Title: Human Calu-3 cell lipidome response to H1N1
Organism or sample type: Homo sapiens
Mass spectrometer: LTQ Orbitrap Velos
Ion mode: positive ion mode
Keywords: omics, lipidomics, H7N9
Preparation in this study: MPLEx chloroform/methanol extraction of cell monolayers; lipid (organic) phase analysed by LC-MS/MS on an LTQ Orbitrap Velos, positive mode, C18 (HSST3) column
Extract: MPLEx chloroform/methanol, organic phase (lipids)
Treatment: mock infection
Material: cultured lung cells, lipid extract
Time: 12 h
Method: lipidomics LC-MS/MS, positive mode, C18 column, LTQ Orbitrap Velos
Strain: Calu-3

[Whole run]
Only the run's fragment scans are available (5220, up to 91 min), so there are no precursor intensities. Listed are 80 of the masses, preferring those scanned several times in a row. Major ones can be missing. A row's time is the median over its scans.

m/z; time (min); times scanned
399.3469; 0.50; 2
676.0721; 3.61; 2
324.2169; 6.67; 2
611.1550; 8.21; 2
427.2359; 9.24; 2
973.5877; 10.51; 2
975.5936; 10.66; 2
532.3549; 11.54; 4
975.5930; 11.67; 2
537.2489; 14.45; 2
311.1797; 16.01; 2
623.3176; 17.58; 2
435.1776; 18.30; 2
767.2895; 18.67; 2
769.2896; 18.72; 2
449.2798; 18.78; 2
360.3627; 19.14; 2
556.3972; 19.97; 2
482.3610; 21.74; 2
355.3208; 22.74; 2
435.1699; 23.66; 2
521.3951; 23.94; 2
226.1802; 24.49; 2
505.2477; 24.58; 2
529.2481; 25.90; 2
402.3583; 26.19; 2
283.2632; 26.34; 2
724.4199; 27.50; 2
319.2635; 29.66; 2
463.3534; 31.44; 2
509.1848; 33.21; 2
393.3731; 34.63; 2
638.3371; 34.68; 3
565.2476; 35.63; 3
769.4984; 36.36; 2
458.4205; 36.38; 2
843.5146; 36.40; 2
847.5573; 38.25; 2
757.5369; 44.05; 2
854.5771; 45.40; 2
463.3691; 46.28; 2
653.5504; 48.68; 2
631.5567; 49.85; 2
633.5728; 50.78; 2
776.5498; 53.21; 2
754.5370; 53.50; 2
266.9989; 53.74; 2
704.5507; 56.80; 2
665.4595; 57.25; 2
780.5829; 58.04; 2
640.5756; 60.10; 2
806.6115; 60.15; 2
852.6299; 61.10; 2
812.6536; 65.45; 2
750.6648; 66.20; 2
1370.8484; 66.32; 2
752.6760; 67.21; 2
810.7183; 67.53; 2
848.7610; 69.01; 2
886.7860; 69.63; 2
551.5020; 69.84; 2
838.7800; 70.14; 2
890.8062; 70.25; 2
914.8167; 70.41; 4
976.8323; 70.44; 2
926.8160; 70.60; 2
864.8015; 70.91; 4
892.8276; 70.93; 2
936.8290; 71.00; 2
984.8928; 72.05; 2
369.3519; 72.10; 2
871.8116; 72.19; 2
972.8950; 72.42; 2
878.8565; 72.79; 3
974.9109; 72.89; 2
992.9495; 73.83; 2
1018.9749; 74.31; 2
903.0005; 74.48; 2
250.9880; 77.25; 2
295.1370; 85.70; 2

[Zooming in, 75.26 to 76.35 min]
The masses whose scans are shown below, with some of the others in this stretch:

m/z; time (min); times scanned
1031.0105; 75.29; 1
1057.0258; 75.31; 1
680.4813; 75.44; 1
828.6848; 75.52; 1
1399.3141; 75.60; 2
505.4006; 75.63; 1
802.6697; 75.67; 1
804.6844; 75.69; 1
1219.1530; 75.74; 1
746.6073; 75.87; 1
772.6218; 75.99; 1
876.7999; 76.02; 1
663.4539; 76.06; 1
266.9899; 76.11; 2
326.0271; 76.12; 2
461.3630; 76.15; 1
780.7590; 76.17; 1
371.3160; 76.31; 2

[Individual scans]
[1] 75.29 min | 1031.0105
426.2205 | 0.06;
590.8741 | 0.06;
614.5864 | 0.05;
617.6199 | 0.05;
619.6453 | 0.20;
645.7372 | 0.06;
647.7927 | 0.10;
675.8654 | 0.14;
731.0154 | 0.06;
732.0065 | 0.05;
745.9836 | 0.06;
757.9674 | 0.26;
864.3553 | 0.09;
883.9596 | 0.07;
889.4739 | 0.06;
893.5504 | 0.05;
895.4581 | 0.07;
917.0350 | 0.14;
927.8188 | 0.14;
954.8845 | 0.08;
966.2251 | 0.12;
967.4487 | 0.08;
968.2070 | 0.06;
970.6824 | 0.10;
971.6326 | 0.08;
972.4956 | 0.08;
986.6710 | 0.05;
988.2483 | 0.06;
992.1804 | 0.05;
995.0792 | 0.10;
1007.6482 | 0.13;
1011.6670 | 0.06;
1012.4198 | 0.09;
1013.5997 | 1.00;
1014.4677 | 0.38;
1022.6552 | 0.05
Ion formula probably C67H132NO5+. A better scan would help confirm this.

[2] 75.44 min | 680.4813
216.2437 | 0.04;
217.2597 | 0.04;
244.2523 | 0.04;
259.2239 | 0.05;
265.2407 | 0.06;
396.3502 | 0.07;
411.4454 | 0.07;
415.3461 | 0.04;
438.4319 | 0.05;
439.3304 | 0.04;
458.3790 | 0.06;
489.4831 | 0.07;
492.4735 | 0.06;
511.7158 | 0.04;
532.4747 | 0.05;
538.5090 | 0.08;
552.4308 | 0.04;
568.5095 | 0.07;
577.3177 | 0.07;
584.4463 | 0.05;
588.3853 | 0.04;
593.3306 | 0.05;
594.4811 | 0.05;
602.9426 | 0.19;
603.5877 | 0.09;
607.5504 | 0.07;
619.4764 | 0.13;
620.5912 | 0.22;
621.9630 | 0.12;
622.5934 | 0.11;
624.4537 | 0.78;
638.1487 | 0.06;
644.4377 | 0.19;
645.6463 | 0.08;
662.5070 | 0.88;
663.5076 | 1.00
Ion formula probably C42H67NO4P+. This ion alone may not settle the call.

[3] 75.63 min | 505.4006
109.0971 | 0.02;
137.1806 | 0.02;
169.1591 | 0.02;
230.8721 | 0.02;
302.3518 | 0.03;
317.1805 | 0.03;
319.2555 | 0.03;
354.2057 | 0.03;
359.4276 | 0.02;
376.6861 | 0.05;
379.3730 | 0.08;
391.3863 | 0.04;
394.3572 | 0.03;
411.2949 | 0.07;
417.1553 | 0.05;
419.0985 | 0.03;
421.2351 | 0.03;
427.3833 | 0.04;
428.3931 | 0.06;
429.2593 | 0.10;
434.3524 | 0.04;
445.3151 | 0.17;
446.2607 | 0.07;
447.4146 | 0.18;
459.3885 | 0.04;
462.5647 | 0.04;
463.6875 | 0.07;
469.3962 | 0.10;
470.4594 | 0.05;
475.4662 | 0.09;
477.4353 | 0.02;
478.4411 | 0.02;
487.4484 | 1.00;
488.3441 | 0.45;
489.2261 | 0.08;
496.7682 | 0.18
Ion formula probably C30H53N2O4+. A better scan would help confirm this. Some main peaks are unassigned, so the spectrum may be mixed.

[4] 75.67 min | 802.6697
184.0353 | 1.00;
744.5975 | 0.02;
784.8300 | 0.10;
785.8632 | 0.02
Ion formula probably C46H93NO7P+. A better scan would help confirm this.

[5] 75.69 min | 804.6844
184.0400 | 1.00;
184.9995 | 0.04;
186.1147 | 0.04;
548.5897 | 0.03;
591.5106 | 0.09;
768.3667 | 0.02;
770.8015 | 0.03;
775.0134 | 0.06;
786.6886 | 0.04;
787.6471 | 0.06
Ion formula probably C46H95NO7P+. A better scan would help confirm this.

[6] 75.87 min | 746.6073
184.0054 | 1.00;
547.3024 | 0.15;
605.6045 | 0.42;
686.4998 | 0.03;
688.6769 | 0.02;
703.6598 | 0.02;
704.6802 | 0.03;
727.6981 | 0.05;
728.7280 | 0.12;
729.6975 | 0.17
Ion formula probably C42H85NO7P+. A better scan would help confirm this.

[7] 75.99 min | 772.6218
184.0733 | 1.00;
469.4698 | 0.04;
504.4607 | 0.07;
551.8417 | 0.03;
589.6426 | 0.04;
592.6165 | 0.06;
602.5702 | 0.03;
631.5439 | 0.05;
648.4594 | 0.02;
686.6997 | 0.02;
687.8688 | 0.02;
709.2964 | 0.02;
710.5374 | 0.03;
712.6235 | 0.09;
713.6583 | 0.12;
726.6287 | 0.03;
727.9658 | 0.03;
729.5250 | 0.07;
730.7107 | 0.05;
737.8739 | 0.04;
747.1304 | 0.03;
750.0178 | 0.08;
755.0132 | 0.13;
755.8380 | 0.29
Level 3: PC O-36:2 | C44H86NO7P | [M+H]+.
Annotated peaks: 184.0733 C5H15NO4P+ | 631.5439 C37H76O5P+ (loss of C7H11NO2)

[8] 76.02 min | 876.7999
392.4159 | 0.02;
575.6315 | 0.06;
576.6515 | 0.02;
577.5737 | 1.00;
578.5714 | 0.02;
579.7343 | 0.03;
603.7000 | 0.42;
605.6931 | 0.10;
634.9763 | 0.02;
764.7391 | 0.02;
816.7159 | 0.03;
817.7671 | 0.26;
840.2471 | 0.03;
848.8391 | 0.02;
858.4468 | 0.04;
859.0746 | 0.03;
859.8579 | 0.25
Ion formula probably C55H106NO6+.

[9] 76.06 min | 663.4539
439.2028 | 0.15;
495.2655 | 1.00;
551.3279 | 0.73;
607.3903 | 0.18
[M+H]+ of C42H63O4P, probably Tris(2,4-di-tert-butylphenyl)phosphate, CC(C)(C)c1ccc(OP(=O)(Oc2ccc(C(C)(C)C)cc2C(C)(C)C)Oc2ccc(C(C)(C)C)cc2C(C)(C)C)c(C(C)(C)C)c1. Class: Organic phosphoric acids and derivatives.
Ranked candidates for C42H63O4P [M+H]+: Tris(2,4-di-tert-butylphenyl)phosphate, CC(C)(C)c1ccc(OP(=O)(Oc2ccc(C(C)(C)C)cc2C(C)(C)C)Oc2ccc(C(C)(C)C)cc2C(C)(C)C)c(C(C)(C)C)c1: 0.80 | tris(3,5-ditert-butylphenyl) phosphate, CC(C)(C)c1cc(OP(=O)(Oc2cc(C(C)(C)C)cc(C(C)(C)C)c2)Oc2cc(C(C)(C)C)cc(C(C)(C)C)c2)cc(C(C)(C)C)c1: 0.04 | something else: 0.16
Annotated peaks: 439.2028 C26H32O4P+ | 495.2655 C30H40O4P+ (loss of C12H24) | 551.3279 C34H48O4P+ (loss of C8H16) | 607.3903 C38H56O4P+ (loss of C4H8)

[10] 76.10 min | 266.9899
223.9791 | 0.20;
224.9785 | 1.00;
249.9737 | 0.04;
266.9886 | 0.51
Likely inorganic or metal-containing ion.

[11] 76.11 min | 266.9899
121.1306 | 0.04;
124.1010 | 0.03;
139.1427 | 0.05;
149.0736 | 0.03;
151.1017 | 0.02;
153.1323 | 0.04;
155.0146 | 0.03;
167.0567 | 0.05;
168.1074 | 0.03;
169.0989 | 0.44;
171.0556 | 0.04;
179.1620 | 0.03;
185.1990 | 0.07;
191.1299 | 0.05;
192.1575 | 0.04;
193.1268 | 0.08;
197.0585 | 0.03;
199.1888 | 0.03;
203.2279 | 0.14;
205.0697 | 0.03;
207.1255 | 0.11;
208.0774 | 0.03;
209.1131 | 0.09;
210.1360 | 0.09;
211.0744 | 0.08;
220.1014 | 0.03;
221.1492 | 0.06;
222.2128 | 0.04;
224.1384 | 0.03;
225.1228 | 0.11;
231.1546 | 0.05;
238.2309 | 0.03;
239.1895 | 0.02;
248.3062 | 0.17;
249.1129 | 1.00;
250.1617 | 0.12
Likely inorganic or metal-containing ion. A better scan would help confirm this.

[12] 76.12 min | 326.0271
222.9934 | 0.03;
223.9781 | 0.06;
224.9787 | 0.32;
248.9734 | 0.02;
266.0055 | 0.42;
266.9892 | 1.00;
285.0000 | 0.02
Likely inorganic or metal-containing ion. A better scan would help confirm this.

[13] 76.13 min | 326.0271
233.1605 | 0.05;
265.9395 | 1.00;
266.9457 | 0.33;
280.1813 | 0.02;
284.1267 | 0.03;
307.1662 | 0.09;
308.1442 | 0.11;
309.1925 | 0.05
Likely inorganic or metal-containing ion.

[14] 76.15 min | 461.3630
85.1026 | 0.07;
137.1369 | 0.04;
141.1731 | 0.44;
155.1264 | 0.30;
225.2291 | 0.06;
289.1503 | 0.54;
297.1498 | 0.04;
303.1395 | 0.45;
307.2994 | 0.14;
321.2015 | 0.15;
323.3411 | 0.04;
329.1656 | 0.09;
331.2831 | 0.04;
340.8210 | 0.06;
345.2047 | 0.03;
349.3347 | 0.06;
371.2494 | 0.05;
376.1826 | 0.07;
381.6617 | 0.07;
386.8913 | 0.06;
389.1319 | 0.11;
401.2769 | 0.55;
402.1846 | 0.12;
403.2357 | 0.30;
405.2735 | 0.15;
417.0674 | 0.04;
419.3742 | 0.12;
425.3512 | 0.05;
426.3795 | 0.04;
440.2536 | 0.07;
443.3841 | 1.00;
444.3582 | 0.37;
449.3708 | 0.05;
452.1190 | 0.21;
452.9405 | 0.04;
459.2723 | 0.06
Ion formula probably C29H49O4+. A better scan would help confirm this. Some main peaks are unassigned, so the spectrum may be mixed.

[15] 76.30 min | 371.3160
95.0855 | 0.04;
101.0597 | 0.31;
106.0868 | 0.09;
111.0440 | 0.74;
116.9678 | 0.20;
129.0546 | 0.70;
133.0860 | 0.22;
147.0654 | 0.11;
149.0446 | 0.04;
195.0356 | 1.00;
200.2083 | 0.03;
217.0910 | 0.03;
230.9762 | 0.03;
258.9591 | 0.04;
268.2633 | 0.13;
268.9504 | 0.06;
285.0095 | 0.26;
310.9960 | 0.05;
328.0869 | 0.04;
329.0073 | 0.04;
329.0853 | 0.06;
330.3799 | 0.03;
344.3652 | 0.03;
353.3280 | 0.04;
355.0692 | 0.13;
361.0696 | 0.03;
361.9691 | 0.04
The ion is C22H43O4+. Class: Fatty Acyls.
Annotated peaks: 95.0855 C7H11+ | 101.0597 C5H9O2+ | 111.0440 C6H7O2+ | 129.0546 C6H9O3+ | 147.0654 C6H11O4+

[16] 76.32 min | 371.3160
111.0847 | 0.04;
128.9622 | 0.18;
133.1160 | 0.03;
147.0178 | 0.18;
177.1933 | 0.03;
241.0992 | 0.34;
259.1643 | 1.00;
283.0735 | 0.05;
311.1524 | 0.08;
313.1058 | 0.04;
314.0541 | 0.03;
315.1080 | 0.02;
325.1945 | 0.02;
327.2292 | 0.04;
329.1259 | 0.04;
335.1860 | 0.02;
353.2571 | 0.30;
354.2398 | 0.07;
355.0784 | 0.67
Ion formula probably C22H43O4+. Some main peaks are unassigned, so the spectrum may be mixed.

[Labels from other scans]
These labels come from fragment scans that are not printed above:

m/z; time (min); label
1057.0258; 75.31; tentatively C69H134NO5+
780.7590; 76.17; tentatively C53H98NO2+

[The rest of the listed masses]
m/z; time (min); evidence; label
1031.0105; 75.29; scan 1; tentatively C67H132NO5+
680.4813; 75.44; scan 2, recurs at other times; tentatively C42H67NO4P+ (perhaps background, or a peak's tail)
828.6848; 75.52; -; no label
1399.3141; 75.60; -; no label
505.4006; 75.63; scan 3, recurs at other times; tentatively C30H53N2O4+ (the spectrum may be mixed) (perhaps background, or a peak's tail)
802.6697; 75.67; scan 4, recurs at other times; tentatively C46H93NO7P+ (perhaps background, or a peak's tail)
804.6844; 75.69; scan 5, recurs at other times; tentatively C46H95NO7P+ (perhaps background, or a peak's tail)
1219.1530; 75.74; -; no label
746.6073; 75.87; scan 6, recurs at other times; tentatively C42H85NO7P+ (perhaps background, or a peak's tail)
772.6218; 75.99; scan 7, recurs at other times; PC O-36:2, C44H86NO7P [M+H]+ (perhaps background, or a peak's tail)
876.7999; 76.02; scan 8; tentatively C55H106NO6+
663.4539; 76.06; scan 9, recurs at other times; likely Tris(2,4-di-tert-butylphenyl)phosphate, C42H63O4P [M+H]+, usually a lab contaminant (perhaps background, or a peak's tail)
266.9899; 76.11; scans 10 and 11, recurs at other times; probably an inorganic or metal-containing ion (perhaps background, or a peak's tail)
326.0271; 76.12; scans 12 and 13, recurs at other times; probably an inorganic or metal-containing ion (perhaps background, or a peak's tail)
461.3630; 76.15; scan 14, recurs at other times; tentatively C29H49O4+ (the spectrum may be mixed) (perhaps background, or a peak's tail)
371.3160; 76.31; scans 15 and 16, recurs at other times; C22H43O4+ (perhaps background, or a peak's tail)